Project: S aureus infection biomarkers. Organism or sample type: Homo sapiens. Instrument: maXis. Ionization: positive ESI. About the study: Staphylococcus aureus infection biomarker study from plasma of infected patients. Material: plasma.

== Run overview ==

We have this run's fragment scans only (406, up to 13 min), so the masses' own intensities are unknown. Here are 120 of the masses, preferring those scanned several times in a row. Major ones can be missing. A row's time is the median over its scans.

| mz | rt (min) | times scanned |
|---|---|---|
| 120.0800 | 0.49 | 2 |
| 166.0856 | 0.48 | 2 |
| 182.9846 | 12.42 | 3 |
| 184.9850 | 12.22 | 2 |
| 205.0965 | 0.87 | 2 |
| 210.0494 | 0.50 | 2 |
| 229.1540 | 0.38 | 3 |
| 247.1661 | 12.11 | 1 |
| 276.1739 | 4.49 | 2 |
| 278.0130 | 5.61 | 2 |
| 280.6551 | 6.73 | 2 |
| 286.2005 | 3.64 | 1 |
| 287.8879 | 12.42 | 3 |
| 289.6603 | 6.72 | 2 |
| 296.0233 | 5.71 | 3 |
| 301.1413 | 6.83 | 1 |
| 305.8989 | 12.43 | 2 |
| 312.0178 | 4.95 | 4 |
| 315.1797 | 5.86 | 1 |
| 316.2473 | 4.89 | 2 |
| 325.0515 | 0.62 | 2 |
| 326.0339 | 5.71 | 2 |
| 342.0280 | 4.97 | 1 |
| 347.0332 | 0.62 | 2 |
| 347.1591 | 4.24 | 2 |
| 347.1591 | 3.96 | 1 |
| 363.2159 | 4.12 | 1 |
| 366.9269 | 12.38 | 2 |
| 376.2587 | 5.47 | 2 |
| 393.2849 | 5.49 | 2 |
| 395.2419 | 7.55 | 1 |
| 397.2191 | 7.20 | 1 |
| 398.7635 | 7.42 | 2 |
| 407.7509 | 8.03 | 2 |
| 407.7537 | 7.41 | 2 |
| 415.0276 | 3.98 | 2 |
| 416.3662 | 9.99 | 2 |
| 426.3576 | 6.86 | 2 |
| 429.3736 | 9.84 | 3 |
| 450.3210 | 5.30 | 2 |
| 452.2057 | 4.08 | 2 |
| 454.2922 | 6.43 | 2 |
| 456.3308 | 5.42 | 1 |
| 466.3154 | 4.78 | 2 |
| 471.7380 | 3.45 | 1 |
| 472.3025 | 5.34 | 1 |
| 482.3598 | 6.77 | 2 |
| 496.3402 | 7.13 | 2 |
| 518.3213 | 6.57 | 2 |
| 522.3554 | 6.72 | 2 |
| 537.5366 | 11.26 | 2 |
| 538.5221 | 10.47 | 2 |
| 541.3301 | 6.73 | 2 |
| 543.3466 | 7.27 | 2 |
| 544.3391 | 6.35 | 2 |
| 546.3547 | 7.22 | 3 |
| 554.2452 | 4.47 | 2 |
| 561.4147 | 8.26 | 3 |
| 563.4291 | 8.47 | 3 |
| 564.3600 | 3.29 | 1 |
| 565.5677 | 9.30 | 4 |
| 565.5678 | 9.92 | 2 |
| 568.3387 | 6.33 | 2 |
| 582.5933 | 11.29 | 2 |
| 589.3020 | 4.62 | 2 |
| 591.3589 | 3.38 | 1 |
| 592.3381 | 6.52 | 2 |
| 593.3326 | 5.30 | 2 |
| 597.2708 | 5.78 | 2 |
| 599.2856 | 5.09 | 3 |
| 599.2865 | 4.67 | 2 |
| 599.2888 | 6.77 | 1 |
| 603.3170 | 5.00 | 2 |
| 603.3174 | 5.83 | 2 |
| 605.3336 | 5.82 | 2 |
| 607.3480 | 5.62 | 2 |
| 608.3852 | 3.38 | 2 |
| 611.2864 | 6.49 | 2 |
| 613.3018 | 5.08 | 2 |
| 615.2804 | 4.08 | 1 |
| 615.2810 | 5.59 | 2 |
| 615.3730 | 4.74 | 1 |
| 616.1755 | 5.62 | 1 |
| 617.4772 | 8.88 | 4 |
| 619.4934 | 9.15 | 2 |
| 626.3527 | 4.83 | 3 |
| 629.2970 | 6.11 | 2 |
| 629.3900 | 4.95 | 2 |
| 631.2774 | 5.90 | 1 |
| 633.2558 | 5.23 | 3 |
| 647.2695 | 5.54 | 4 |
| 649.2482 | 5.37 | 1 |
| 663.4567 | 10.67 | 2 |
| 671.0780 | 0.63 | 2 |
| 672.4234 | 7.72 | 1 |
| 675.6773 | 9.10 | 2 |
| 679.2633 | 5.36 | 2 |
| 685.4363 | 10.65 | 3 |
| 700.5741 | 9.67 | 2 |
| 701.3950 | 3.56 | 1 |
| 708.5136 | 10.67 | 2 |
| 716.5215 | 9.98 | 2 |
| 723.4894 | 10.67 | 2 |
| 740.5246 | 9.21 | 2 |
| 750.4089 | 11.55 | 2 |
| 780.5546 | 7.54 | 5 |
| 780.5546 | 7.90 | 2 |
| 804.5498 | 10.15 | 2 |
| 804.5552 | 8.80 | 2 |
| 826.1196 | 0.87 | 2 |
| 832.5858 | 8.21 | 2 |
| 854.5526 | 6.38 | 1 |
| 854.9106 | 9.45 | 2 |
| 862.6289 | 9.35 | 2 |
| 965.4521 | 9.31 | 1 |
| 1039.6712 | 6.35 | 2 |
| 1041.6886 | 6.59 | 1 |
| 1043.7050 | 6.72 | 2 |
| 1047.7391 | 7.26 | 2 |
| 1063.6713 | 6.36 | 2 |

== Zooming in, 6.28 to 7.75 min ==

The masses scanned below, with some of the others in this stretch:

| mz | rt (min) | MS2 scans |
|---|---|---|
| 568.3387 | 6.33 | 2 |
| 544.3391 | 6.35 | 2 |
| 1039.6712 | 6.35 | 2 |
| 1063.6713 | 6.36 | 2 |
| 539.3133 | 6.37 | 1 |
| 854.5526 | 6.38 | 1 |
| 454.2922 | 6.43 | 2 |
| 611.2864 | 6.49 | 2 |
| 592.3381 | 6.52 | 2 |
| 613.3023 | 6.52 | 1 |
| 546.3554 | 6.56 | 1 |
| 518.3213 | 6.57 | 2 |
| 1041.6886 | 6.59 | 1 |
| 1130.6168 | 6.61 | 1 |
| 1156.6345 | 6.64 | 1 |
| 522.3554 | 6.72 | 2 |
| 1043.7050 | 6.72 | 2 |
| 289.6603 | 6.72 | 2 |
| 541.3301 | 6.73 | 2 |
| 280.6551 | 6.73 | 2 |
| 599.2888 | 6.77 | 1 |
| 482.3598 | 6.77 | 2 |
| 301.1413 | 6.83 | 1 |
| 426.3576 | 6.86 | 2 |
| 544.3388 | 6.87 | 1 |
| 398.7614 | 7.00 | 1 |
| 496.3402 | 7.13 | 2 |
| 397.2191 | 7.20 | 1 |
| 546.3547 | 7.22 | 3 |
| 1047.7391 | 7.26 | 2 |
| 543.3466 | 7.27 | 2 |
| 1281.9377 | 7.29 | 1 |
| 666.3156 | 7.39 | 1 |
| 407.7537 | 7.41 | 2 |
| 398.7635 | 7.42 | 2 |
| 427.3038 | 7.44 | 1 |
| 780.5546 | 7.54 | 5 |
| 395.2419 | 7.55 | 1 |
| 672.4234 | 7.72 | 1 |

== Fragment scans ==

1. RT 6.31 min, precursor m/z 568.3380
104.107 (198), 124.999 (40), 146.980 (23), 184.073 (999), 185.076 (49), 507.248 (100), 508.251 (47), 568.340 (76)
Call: Likely the lipid LPC 22:6 (C30H50NO7P, [M+H]+). Confidence 0.83.
Assigned peaks:
  104.107: C5H14NO+
  124.999: C2H6O4P+
  184.073: C5H15NO4P+
  568.340: C30H51NO7P+ precursor

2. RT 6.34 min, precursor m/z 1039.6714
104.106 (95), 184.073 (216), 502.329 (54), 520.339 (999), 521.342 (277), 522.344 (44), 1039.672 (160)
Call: Best ion formula, uncertain: C52H101N2O14P2+. Some main peaks are unassigned, so the spectrum may be mixed.

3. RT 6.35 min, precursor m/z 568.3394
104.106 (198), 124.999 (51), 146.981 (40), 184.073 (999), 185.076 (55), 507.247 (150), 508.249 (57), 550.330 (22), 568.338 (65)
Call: Likely the lipid LPC 22:6 (C30H50NO7P, [M+H]+). Confidence 0.85.
Assigned peaks:
  104.106: C5H14NO+
  124.999: C2H6O4P+
  184.073: C5H15NO4P+
  568.338: C30H51NO7P+ precursor

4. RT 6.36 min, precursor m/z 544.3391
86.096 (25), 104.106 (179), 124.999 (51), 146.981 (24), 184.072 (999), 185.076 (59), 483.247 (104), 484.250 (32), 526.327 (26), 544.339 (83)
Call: Likely the lipid LPC 20:4 (C28H50NO7P, [M+H]+). Confidence 0.88.
Assigned peaks:
  104.106: C5H14NO+
  124.999: C2H6O4P+
  184.072: C5H15NO4P+
  544.339: C28H51NO7P+ precursor

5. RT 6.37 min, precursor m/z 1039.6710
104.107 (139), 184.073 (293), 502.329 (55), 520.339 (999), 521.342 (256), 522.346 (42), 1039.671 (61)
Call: Best ion formula, uncertain: C52H101N2O14P2+. Some main peaks are unassigned, so the spectrum may be mixed.

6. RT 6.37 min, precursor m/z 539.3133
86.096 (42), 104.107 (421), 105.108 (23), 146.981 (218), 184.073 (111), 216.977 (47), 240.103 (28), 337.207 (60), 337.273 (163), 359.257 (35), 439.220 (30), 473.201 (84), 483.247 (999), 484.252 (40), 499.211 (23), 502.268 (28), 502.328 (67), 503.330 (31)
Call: Mass differences fit C4H8 to 483.247. Low-mass fragments fit 104.107 C5H14NO+. Formula: undetermined. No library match.

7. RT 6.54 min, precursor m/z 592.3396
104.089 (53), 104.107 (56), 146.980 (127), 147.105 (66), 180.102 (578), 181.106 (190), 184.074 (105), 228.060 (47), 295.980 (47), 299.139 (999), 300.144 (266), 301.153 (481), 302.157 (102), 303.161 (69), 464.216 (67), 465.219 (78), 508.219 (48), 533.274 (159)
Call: Likely the lipid LPC 22:5 (C30H52NO7P, [M+Na]+). This scan alone may not settle the call. Confidence 0.71.
Assigned peaks:
  104.107: C5H14NO+
  146.980: C2H5NaO4P+
  180.102: C10H14NO2+
  301.153: C13H27NaO4P+
  464.216: C22H36NNaO6P+ loss of C8H16O

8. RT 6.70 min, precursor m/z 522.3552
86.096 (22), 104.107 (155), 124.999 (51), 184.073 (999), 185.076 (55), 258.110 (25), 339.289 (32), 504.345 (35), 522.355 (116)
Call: [M+H]+ of LPC 18:1, C26H52NO7P (rule-based lipid annotation).
Assigned peaks:
  104.107: C5H14NO+
  124.999: C2H6O4P+
  184.073: C5H15NO4P+
  522.355: C26H53NO7P+ precursor

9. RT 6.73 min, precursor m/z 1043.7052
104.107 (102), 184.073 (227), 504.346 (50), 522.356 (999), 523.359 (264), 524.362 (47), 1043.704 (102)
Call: Appears at about the same time as scan 8, and together they fit one molecule, C26H52NO7P, as [M+H]+ there and [2M+H]+ here. So this ion is probably C52H105N2O14P2+.

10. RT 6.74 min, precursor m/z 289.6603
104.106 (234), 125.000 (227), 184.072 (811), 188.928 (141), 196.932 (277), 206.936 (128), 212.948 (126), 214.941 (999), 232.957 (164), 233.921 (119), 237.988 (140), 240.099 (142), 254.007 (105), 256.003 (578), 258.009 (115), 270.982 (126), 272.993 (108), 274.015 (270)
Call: Formula: undetermined. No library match.

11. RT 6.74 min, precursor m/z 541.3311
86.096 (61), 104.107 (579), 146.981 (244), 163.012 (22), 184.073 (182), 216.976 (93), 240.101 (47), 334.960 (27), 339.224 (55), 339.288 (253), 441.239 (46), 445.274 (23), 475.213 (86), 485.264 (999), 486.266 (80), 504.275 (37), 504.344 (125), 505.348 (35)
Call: Low-mass fragments fit 104.107 C5H14NO+, 86.096 C5H12N+. Formula: undetermined. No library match.

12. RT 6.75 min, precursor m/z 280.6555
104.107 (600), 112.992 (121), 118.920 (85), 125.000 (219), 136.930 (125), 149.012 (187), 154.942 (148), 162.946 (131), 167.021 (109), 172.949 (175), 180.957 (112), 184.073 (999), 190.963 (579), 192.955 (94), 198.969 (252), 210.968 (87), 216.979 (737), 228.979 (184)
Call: Formula: undetermined. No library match.

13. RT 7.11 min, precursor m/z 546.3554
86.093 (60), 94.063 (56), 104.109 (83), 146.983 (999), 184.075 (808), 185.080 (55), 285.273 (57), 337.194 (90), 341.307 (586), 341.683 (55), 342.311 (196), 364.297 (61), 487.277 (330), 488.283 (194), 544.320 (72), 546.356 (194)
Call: Likely the lipid LPC 18:0 (C26H54NO7P, [M+Na]+). Confidence 0.78.
Assigned peaks:
  94.063: C4H9NNa+
  146.983: C4H4O4P+
  184.075: C12H10NO+
  341.307: C24H39N+•
  487.277: C23H45NaO7P+ loss of C3H9N
  546.356: C26H54NNaO7P+ precursor

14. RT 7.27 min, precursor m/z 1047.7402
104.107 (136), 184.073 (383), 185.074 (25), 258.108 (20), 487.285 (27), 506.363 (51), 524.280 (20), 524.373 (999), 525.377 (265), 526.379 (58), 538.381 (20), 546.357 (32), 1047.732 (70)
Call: Comes out with scan 13, and the two masses fit one molecule, C26H54NO7P, as [M+Na]+ there and [2M+H]+ here. So this ion is probably C52H109N2O14P2+.

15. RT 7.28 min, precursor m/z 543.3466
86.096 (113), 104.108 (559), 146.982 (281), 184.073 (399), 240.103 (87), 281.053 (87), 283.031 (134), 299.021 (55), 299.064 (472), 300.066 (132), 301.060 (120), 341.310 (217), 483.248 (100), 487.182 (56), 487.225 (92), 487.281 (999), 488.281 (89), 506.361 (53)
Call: Mass differences fit C4H8 to 487.281. Low-mass fragments fit 86.096 C5H12N+. Formula: undetermined. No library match.

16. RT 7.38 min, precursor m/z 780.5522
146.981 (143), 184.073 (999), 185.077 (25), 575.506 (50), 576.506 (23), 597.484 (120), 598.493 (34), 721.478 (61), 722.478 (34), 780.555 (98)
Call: Best ion formula, uncertain: C42H80NNaO8P+. Confidence 0.62. Class: Glycerophospholipids.
Assigned peaks:
  146.981: C2H5NaO4P+
  721.478: C39H71NaO8P+ loss of C3H9N
  780.555: C42H80NNaO8P+ precursor

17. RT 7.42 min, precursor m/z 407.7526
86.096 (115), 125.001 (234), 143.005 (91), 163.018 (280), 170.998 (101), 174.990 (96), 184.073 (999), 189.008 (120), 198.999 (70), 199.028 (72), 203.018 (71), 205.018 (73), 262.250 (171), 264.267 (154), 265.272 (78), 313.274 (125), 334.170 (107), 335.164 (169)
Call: Low-mass fragments fit 86.096 C5H12N+. Formula: undetermined. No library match.

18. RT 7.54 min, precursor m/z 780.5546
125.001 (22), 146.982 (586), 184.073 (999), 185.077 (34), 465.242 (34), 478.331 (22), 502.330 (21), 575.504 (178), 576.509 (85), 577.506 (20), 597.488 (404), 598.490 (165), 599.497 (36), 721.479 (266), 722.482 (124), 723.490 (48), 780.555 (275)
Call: Best ion formula, uncertain: C42H80NNaO8P+. Confidence 0.62. Class: Glycerophospholipids.
Assigned peaks:
  146.982: C2H5NaO4P+
  721.479: C39H71NaO8P+ loss of C3H9N
  723.490: C39H73NaO8P+ loss of C3H7N
  780.555: C42H80NNaO8P+ precursor

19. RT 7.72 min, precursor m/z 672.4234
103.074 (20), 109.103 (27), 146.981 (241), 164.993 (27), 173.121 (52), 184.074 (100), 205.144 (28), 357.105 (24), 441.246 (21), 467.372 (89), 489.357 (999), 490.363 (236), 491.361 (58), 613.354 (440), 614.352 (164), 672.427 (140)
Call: [M+Na]+ of PC 25:1;O, C33H64NO9P. Confidence 0.97.
Assigned peaks:
  146.981: C2H5NaO4P+
  672.427: C33H64NNaO9P+ precursor

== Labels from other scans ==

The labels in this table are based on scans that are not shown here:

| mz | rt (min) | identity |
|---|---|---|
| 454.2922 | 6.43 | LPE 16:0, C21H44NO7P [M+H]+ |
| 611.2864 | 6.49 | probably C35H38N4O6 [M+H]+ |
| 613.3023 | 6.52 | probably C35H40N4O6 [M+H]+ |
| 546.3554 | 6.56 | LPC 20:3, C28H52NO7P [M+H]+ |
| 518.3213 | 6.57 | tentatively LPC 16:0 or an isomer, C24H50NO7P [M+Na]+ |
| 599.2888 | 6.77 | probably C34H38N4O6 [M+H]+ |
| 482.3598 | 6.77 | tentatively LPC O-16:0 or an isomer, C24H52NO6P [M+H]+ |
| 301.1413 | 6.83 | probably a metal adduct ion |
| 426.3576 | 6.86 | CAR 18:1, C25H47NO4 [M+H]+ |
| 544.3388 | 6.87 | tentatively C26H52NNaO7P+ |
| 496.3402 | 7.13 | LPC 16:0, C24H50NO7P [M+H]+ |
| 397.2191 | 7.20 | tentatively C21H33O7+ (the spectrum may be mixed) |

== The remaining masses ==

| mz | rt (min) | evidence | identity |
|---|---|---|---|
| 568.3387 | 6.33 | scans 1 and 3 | likely LPC 22:6, C30H50NO7P [M+H]+ |
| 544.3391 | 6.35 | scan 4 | likely LPC 20:4, C28H50NO7P [M+H]+ |
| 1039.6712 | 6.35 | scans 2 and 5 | tentatively C52H101N2O14P2+ (the spectrum may be mixed) |
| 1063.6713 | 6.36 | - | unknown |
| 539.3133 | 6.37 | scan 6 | unknown |
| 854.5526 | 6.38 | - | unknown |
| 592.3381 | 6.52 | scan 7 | likely LPC 22:5, C30H52NO7P [M+Na]+ |
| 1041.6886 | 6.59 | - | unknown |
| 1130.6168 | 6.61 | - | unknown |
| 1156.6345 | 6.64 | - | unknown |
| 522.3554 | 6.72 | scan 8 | LPC 18:1, C26H52NO7P [M+H]+ |
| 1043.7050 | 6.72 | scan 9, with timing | probably [2M+H]+ of the molecule that gives 522.3554 (LPC 18:1) |
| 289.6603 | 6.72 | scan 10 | unknown |
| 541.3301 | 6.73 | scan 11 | unknown |
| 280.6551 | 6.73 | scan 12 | unknown |
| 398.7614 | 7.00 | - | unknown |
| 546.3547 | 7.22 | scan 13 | likely LPC 18:0, C26H54NO7P [M+Na]+ |
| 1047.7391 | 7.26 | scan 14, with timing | probably [2M+H]+ of the molecule that gives 546.3547 (likely LPC 18:0) |
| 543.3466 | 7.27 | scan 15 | unknown |
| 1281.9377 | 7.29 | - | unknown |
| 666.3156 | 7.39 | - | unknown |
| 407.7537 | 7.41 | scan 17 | unknown |
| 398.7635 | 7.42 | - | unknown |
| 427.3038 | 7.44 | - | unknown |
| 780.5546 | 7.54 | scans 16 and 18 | tentatively C42H80NNaO8P+ |
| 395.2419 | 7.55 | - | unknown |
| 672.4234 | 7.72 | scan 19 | PC 25:1;O, C33H64NO9P [M+Na]+ |

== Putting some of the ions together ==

- At 6.72 min, 2 masses probably come from one molecule, LPC 18:1 (C26H52NO7P): 522.3554 [M+H]+ and 1043.7050 [2M+H]+.
- At 7.22 min, 2 masses probably come from one molecule, likely LPC 18:0 (C26H54NO7P): 546.3547 [M+Na]+ and 1047.7391 [2M+H]+.